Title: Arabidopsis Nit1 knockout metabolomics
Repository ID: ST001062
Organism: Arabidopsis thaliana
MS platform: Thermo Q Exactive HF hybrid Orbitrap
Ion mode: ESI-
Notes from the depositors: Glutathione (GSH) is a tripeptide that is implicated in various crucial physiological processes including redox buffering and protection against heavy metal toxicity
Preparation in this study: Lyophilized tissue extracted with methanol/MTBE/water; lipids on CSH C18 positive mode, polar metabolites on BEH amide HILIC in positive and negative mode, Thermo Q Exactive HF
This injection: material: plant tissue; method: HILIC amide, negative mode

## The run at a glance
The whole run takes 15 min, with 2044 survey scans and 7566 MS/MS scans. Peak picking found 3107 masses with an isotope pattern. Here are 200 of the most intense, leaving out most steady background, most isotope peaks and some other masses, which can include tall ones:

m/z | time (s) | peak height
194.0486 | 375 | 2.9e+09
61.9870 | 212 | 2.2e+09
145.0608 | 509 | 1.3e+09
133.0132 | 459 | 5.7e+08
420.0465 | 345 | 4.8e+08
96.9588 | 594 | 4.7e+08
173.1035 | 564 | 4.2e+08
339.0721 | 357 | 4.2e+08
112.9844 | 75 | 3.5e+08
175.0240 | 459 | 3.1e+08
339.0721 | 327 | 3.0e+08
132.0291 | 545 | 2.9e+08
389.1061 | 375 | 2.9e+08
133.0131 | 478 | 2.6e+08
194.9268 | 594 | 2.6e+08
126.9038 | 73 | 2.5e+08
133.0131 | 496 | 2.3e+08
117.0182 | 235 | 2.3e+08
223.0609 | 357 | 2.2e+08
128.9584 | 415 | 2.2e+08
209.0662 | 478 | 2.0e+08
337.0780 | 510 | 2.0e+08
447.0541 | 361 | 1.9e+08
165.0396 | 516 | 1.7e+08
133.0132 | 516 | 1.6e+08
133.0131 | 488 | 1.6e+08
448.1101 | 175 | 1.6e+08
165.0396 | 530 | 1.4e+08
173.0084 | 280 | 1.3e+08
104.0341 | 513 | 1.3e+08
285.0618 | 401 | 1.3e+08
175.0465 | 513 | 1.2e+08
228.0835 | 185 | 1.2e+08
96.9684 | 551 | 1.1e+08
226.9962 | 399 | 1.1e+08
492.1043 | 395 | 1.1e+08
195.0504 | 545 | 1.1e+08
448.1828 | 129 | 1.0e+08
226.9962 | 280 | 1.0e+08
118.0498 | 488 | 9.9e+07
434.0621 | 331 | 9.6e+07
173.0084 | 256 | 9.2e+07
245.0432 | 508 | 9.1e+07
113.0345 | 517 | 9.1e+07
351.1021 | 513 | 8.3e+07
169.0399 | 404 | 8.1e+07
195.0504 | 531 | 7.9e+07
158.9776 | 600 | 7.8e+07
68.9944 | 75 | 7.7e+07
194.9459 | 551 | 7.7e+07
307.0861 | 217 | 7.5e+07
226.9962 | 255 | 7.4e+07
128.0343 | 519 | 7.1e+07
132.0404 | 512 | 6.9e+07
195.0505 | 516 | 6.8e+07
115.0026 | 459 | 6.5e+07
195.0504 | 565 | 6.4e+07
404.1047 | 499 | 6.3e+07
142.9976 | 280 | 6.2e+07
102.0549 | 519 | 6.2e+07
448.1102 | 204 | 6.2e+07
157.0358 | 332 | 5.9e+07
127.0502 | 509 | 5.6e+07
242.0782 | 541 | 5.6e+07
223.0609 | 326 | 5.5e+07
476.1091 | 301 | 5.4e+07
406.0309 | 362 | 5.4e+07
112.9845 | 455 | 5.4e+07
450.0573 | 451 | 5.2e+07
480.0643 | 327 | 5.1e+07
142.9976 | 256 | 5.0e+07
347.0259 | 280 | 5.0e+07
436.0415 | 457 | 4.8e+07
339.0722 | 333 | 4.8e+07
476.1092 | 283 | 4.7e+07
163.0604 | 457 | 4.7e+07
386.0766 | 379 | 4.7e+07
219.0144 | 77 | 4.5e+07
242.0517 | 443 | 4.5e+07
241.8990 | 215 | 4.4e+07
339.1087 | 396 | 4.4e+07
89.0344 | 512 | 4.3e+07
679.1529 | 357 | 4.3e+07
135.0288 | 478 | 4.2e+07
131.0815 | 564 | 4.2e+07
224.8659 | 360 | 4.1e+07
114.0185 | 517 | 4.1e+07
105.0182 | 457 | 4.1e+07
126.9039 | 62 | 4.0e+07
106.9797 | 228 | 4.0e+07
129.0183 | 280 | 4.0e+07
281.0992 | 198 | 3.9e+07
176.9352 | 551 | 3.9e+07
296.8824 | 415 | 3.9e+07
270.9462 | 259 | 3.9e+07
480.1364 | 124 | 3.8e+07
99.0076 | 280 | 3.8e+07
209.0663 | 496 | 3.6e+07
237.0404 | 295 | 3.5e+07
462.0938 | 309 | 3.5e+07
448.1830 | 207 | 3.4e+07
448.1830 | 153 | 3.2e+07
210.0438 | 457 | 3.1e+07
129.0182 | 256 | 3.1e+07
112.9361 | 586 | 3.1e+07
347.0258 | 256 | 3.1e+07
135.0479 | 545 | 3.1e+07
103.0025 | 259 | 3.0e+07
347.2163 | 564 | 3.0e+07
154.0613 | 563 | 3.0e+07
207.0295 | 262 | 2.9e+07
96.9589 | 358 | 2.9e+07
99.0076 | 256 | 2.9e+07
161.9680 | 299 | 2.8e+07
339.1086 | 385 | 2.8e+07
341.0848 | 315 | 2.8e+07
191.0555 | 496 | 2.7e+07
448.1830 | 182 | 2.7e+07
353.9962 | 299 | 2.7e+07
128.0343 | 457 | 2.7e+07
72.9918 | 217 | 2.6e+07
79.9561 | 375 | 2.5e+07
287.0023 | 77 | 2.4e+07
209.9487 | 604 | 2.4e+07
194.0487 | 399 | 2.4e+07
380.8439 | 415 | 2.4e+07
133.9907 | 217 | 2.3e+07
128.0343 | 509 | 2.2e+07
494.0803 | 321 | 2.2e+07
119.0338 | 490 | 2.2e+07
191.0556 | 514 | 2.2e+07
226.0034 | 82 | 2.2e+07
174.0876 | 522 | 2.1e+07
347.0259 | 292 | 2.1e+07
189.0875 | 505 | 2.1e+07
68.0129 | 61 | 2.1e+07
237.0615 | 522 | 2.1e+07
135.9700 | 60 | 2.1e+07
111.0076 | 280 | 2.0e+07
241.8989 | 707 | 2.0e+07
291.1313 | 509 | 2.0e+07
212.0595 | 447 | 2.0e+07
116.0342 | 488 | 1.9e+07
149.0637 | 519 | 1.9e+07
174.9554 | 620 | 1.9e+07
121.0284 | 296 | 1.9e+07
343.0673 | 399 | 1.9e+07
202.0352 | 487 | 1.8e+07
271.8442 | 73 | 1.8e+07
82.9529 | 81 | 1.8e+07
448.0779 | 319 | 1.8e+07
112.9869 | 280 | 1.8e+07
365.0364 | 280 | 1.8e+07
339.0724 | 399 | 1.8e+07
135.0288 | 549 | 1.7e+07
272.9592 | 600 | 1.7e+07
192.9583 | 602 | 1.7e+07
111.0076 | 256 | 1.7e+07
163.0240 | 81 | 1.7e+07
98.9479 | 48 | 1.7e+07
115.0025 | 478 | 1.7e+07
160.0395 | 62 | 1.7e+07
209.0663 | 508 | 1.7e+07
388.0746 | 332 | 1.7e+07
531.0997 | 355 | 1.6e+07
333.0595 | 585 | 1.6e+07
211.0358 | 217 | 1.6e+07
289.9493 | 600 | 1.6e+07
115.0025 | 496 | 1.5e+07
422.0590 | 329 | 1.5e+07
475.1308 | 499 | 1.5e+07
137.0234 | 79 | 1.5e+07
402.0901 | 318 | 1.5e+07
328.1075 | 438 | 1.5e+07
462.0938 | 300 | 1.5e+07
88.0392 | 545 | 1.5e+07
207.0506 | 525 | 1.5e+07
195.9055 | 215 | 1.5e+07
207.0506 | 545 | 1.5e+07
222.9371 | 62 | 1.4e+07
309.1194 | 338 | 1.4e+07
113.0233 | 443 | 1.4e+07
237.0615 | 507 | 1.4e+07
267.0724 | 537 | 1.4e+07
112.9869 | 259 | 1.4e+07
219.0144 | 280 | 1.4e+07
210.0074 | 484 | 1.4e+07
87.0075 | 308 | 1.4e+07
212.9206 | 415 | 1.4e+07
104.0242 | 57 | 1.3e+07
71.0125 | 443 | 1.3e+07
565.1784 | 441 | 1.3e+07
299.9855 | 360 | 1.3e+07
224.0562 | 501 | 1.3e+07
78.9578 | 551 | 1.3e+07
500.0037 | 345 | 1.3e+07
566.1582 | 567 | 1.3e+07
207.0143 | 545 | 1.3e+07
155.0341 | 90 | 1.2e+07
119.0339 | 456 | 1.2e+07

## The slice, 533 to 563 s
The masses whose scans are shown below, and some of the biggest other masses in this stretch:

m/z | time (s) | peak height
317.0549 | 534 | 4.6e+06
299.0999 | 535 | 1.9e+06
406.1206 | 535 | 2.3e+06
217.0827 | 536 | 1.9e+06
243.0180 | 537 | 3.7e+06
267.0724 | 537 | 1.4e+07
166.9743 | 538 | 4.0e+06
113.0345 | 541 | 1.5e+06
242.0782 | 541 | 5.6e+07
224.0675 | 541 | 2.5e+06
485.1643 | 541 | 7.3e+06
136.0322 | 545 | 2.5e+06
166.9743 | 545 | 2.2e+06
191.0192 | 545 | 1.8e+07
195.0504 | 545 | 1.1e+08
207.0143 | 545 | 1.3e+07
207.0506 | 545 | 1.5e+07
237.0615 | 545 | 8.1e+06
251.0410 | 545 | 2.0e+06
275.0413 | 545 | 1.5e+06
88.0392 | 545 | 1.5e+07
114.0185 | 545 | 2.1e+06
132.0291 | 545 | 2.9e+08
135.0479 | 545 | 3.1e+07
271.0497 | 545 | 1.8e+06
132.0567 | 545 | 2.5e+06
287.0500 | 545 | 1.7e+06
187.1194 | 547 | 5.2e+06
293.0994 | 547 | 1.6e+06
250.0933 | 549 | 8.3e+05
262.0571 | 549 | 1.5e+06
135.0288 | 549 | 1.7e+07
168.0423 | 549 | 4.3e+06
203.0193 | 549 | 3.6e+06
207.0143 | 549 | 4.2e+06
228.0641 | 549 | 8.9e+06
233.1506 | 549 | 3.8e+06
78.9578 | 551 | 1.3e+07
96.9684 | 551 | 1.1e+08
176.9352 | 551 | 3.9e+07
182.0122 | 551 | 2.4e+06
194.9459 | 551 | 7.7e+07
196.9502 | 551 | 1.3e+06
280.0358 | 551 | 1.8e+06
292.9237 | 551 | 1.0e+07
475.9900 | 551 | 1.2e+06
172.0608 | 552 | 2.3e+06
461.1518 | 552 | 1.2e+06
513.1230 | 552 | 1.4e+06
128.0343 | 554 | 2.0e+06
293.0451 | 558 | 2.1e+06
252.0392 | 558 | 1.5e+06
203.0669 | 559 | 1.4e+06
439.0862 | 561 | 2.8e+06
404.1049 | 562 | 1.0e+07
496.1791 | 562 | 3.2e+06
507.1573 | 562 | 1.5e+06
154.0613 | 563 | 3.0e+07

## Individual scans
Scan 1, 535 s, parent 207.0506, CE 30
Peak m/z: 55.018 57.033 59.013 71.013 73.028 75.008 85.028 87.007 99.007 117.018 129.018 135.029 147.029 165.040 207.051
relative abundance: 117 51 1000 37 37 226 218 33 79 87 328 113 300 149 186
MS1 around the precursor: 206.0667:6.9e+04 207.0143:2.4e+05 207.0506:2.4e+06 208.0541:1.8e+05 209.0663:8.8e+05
Level 3: related to the [M+HCOO]- ion of Ribono-1,4-lactone, O=C1OC(CO)C(O)C1O, with +CH2 (+14.0157 Da). That gives C6H10O5 ([M+HCOO]-). Reads as one more CH2 (methylated form or homolog). Treat the relationship as a lead only.
Peak assignments: 57.033 C3H5O- | 59.013 C2H3O2- | 71.013 C3H3O2- | 73.028 C3H5O2- | 75.008 C2H3O3- | 85.028 C4H5O2- | 99.007 C4H3O3- | 129.018 C5H5O4- (loss of C2H6O3) | 147.029 C5H7O5- (loss of C2H4O2) | 207.051 precursor

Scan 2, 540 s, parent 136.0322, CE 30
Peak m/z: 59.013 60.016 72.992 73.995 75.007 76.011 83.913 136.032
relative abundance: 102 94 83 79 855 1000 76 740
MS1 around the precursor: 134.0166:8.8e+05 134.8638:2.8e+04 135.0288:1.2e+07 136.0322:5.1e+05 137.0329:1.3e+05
Ion formula probably C4H7O5-. What was isolated is the M+1 isotope of that ion.

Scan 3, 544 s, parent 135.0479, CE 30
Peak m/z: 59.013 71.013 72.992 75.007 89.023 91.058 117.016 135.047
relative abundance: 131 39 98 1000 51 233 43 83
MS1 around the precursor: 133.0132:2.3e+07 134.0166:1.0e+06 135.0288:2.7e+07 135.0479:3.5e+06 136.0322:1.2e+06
By mass alone: 59.013 C2H3O2-. The spectrum may be mixed.

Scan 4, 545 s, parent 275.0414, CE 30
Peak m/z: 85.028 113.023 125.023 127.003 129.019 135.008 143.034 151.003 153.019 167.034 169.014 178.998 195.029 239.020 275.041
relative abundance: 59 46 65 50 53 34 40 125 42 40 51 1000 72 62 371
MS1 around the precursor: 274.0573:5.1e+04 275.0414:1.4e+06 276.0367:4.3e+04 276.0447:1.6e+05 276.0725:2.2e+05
Ion formula probably C10H11O9-. Confidence 0.66.
Peak assignments: 85.028 C4H5O2- | 113.023 C5H5O3- | 125.023 C6H5O3- | 127.003 C5H3O4- | 129.019 C5H5O4- | 153.019 C7H5O4- | 169.014 C7H5O5- | 195.029 C9H7O5- (loss of CH4O4) | 275.041 precursor

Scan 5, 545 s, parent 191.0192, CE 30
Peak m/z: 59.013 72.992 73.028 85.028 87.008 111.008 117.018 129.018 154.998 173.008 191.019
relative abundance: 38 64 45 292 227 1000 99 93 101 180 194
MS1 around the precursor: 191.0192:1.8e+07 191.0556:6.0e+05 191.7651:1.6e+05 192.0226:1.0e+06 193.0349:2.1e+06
[M-H]- of C6H8O7; probably Citric acid, O=C(O)CC(O)(CC(=O)O)C(=O)O or a near isomer. Confidence 0.81. Likely class: Carboxylic acids and derivatives.
Ranked candidates for C6H8O7 [M-H]-: Citric acid, O=C(O)CC(O)(CC(=O)O)C(=O)O (0.46) | none of these (0.54)
Peak assignments: 72.992 C2HO3- | 73.028 C3H5O2- | 85.028 C4H5O2- | 87.008 C3H3O3- | 111.008 C5H3O3- (loss of CH4O4) | 117.018 C4H5O4- (loss of C2H2O3) | 129.018 C5H5O4- (loss of CH2O3) | 173.008 C6H5O6- (loss of H2O) | 191.019 precursor

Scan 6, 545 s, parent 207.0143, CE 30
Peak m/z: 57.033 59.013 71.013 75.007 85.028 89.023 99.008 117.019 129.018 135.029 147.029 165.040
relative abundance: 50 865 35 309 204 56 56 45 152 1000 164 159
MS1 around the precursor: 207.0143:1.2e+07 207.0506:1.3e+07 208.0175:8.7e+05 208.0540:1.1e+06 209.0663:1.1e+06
Ion C6H7O8-, likely [M-H]- of C6H8O8; structure open. Confidence 0.84. The spectrum may be mixed.
Ranked candidates for C6H8O8 [M-H]-: 3,4-dihydroxy-2-oxalooxybutanoic acid, O=C(O)C(=O)OC(C(=O)O)C(O)CO (0.29) | none of these (0.71)
Peak assignments: 57.033 C3H5O- | 59.013 C2H3O2- | 75.007 C2H3O3- | 85.028 C4H5O2- | 89.023 C3H5O3- | 99.008 C4H3O3- | 117.019 C4H5O4- (loss of C2H2O4) | 129.018 C5H5O4- (loss of CH2O4) | 135.029 C4H7O5- (loss of C2O3)

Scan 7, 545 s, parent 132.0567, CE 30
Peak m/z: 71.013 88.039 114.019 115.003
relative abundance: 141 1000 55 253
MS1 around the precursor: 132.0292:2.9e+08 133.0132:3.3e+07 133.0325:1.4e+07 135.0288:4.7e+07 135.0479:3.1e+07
Ion formula probably C7H6N3-. Much of the strong signal is not assigned to this ion. The spectrum may be mixed.

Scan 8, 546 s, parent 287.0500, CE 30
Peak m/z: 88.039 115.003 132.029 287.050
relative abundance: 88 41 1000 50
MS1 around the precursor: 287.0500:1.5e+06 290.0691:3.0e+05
By mass alone: 88.039 C3H6NO2-. Tentative formulas, best first: C10H11N2O8- 0.11.

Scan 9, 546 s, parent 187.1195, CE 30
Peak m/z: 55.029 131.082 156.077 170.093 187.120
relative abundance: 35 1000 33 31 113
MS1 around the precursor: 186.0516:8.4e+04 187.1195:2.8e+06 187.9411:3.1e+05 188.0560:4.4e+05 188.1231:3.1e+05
[M-H]- of C7H16N4O2, probably Targinine, CNC(=N)NCCCC(N)C(=O)O. Confidence 0.86. Likely class: Carboxylic acids and derivatives.
Ranked candidates for C7H16N4O2 [M-H]-: Targinine, CNC(=N)NCCCC(N)C(=O)O (0.86) | none of these (0.14)
Peak assignments: 131.082 C5H11N2O2- from *NCCCC(N)C(=O)O | 187.120 precursor

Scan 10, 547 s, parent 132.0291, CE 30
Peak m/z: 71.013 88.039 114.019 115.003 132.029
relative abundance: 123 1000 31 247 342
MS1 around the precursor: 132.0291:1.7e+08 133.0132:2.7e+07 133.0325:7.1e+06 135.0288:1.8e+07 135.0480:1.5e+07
[M-H]- of C4H7NO4; best candidate, uncertain: Aspartic acid, NC(CC(=O)O)C(=O)O. Confidence 0.55. Likely class: Carboxylic acids and derivatives.
Ranked candidates for C4H7NO4 [M-H]-: Aspartic acid, NC(CC(=O)O)C(=O)O (0.55) | none of these (0.45)
Peak assignments: 71.013 C3H3O2- (loss of CH3NO2) | 88.039 C3H6NO2- (loss of CO2) | 115.003 C4H3O4- (loss of NH3) | 132.029 precursor

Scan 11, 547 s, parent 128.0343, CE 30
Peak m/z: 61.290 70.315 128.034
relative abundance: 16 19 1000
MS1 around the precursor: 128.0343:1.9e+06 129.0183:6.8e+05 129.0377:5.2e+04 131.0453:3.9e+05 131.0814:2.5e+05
Ion formula probably C5H6NO3-. A better scan would help confirm this.

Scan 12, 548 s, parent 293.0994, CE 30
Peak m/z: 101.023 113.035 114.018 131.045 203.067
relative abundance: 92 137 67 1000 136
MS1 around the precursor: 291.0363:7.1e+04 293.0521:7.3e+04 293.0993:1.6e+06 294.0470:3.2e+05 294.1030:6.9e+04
Ion C10H17N2O8-, likely [M-H]- of C10H18N2O8; structure open. Confidence 0.98.
Ranked candidates for C10H18N2O8 [M-H]-: NC(=O)CC(N)C(=O)OCC1OC(O)C(O)C(O)C1O (0.08) | NC(=O)CC(N)C(=O)OCC(=O)C(O)C(O)C(O)CO (0.06) | none of these (0.86)
Peak assignments: 101.023 C4H5O3- | 113.035 C4H5N2O2- | 114.018 C4H4NO3- | 131.045 C4H7N2O3- | 203.067 C7H11N2O5- (loss of C3H6O3)

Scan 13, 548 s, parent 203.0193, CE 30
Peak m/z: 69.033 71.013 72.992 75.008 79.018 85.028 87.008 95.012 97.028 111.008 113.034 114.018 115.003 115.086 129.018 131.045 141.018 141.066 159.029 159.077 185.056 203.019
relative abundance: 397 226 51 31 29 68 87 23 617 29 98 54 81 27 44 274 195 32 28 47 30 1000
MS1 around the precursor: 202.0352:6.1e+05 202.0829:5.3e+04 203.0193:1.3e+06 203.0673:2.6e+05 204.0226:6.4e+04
[M-H]- of C7H8O7; best candidate, uncertain: Daucic acid, O=C(O)C1=CC(O)C(O)C(C(=O)O)O1. Confidence 0.61.
Ranked candidates for C7H8O7 [M-H]-: Daucic acid, O=C(O)C1=CC(O)C(O)C(C(=O)O)O1 (0.61) | O=C(O)CC(O)C1OC(=O)C(O)=C1O (0.04) | none of these (0.35)
Peak assignments: 69.033 C4H5O- | 71.013 C3H3O2- | 72.992 C2HO3- | 75.008 C2H3O3- | 79.018 C5H3O- | 85.028 C4H5O2- | 87.008 C3H3O3- | 97.028 C5H5O2- | 111.008 C5H3O3- (loss of C2H4O4) | 115.003 C4H3O4- (loss of C3H4O3) | 129.018 C5H5O4- (loss of C2H2O3) | 141.018 C6H5O4- (loss of CH2O3) | 159.029 C6H7O5- (loss of CO2) | 203.019 precursor

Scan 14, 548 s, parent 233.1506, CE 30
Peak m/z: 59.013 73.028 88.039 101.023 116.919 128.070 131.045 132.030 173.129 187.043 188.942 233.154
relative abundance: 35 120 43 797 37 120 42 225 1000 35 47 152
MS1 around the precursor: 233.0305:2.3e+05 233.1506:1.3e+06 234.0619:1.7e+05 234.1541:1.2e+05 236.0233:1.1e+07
Level 4: C10H21N2O4-.
Peak assignments: 73.028 C3H5O2- | 88.039 C3H6NO2- | 101.023 C4H5O3- | 128.070 C6H10NO2- | 131.045 C4H7N2O3- | 132.030 C4H6NO4- | 173.129 C8H17N2O2- (loss of C2H4O2)

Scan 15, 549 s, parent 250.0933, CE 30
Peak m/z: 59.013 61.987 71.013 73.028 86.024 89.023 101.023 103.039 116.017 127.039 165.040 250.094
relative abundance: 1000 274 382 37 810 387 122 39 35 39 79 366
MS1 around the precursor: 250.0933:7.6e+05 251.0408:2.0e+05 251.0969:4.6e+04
Ion formula probably C9H16NO7-. Confidence 0.85.
Peak assignments: 59.013 C2H3O2- | 71.013 C3H3O2- | 86.024 C3H4NO2- | 89.023 C3H5O3- | 101.023 C4H5O3- | 165.040 C5H9O6- (loss of C4H7NO) | 250.094 precursor

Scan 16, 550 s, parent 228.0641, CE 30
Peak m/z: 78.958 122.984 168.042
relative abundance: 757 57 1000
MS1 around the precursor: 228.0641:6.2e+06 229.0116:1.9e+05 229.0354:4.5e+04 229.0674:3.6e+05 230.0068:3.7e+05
[M+HCOO]- of C5H14NO4P, probably Phosphocholine, C[N+](C)(C)CCOP(=O)([O-])O. Confidence 0.88.
Ranked candidates: Phosphocholine, C[N+](C)(C)CCOP(=O)([O-])O as [M+HCOO]- (0.88) | Demanyl phosphate, CN(C)CCOP(=O)(O)O as [M+CH3COO]- (0.03) | none of these (0.09)
Peak assignments: 78.958 O3P- metaphosphate | 122.984 C2H4O4P- | 168.042 C4H11NO4P- from *[N+](C)(C)CCOP(=O)([O-])O

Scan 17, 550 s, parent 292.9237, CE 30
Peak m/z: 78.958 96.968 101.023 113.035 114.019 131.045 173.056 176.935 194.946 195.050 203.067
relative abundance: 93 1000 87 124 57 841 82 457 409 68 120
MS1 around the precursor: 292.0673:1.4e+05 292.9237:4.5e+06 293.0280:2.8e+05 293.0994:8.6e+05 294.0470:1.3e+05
Likely inorganic or metal-containing ion. Confidence 0.80.

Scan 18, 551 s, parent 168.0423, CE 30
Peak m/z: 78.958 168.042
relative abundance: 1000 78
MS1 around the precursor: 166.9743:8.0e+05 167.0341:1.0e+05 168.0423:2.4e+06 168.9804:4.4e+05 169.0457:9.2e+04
Appears at about the same time as scan 16, whose fragments include this mass, so it may be a piece broken off in the ion source. From this scan alone: Ion C4H11NO4P-, likely [M-H]- of C4H12NO4P; structure open. A better scan would help confirm this. Confidence 0.86.
Ranked candidates for C4H12NO4P [M-H]-: Demanyl phosphate, CN(C)CCOP(=O)(O)O (0.10) | 3-aminobutan-2-yl dihydrogen phosphate, CC(N)C(C)OP(=O)(O)O (0.05) | none of these (0.85)
Peak assignments: 78.958 O3P- (loss of C4H11NO) | 168.042 precursor

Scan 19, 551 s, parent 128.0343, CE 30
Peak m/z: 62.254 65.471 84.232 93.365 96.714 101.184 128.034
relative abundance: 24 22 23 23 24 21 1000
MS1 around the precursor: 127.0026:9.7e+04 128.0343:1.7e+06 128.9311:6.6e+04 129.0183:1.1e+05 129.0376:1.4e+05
Composition C5H6NO3-; not identified further. A better scan would help confirm this.

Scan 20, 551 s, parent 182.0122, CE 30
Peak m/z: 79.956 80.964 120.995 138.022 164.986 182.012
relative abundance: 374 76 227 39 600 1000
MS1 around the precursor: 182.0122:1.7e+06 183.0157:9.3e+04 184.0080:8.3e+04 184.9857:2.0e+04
Likely inorganic or metal-containing ion. Confidence 0.80.

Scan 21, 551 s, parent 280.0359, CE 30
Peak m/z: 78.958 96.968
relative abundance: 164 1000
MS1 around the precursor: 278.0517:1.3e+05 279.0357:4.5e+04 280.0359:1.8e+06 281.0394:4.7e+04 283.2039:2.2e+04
Likely inorganic or metal-containing ion. A better scan would help confirm this. Confidence 0.78.

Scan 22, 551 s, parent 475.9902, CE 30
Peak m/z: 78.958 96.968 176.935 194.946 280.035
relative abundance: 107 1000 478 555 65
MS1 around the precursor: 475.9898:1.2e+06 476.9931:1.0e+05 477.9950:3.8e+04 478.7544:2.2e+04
Likely inorganic or metal-containing ion. Confidence 0.80.

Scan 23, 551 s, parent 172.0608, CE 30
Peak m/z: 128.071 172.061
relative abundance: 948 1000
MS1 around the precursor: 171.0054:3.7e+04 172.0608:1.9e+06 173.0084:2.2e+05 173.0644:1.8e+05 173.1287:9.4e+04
Ion C7H10NO4-, likely [M-H]- of C7H11NO4; structure open. A better scan would help confirm this. Confidence 0.71.
Peak assignments: 128.071 C6H10NO2- (loss of CO2) | 172.061 precursor

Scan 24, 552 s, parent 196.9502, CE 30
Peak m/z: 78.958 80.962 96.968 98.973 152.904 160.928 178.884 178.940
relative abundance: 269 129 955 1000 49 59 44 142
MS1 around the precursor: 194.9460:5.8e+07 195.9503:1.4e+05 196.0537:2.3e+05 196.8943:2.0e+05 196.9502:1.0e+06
Likely inorganic or metal-containing ion. Confidence 0.80.

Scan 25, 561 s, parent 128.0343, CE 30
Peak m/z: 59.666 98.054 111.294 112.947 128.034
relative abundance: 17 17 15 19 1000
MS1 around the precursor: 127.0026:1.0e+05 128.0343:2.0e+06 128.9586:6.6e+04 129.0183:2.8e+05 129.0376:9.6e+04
Composition C5H6NO3-; not identified further. A better scan would help confirm this.

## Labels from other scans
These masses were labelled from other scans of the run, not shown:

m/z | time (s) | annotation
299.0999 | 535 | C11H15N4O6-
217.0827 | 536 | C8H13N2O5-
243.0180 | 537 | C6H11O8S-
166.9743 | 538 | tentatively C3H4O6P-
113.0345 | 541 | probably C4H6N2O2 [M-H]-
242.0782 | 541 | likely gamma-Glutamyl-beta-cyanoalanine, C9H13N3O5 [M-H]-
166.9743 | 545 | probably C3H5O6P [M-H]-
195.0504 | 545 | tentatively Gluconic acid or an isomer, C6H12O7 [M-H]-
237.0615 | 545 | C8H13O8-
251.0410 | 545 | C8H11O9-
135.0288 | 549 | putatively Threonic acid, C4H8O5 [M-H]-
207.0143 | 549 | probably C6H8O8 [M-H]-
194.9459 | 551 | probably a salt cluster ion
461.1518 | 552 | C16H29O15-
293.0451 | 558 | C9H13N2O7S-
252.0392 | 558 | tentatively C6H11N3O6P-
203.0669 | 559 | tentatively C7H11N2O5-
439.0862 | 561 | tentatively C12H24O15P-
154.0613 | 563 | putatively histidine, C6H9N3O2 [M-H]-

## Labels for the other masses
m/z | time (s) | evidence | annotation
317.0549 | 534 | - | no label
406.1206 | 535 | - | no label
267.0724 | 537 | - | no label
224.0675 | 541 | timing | probably [M-H-H2O]- of the molecule that gives 242.0782 (likely gamma-Glutamyl-beta-cyanoalanine)
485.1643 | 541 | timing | probably [2M-H]- of the molecule that gives 242.0782 (likely gamma-Glutamyl-beta-cyanoalanine)
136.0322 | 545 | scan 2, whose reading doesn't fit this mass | no label
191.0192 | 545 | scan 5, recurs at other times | likely Citric acid or an isomer, C6H8O7 [M-H]- (perhaps background, or a peak's tail)
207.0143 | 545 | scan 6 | probably C6H8O8 [M-H]- (the spectrum may be mixed)
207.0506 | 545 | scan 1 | probably C6H10O5 [M+HCOO]-
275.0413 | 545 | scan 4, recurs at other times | tentatively C10H11O9- (perhaps background, or a peak's tail)
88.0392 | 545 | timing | probably an in-source fragment of the molecule that gives 132.0291 (tentatively Aspartic acid)
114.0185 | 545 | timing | probably [M-H-H2O]- of the molecule that gives 132.0291 (tentatively Aspartic acid)
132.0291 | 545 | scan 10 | tentatively Aspartic acid, C4H7NO4 [M-H]-
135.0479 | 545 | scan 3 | no label
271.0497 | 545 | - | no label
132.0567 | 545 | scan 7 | tentatively C7H6N3- (the spectrum may be mixed)
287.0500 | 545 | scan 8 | no label
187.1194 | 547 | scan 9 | likely Targinine, C7H16N4O2 [M-H]-
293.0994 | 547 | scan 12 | probably C10H18N2O8 [M-H]-
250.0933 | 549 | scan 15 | tentatively C9H16NO7-
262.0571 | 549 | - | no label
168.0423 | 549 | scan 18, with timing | C4H11NO4P-, probably an in-source fragment of the molecule that gives 228.0641 (likely Phosphocholine)
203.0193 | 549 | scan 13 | tentatively Daucic acid, C7H8O7 [M-H]-
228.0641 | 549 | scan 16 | likely Phosphocholine, C5H14NO4P [M+HCOO]-
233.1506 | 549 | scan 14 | C10H21N2O4-
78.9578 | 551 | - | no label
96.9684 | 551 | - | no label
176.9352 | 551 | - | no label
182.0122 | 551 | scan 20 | probably an inorganic or metal-containing ion
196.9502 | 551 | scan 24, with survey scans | probably an isotope peak of 194.9459
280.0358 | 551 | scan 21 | probably an inorganic or metal-containing ion
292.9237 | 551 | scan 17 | probably an inorganic or metal-containing ion
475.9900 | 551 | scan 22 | probably an inorganic or metal-containing ion
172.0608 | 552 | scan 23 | probably C7H11NO4 [M-H]-
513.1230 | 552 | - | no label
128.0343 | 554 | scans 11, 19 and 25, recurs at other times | tentatively C5H6NO3- (perhaps background, or a peak's tail)
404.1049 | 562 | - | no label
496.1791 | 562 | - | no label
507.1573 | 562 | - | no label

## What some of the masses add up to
- At 541 s, 3 masses probably come from one molecule, likely gamma-Glutamyl-beta-cyanoalanine (C9H13N3O5): 242.0782 [M-H]-, 224.0675 [M-H-H2O]- and 485.1643 [2M-H]-.
- At 545 s, 3 masses probably come from one molecule, tentatively Aspartic acid (C4H7NO4): 132.0291 [M-H]-, 114.0185 [M-H-H2O]- and 88.0392 fragment.
- At 549 s, 2 masses probably come from one molecule, likely Phosphocholine (C5H14NO4P): 228.0641 [M+HCOO]- and 168.0423 fragment.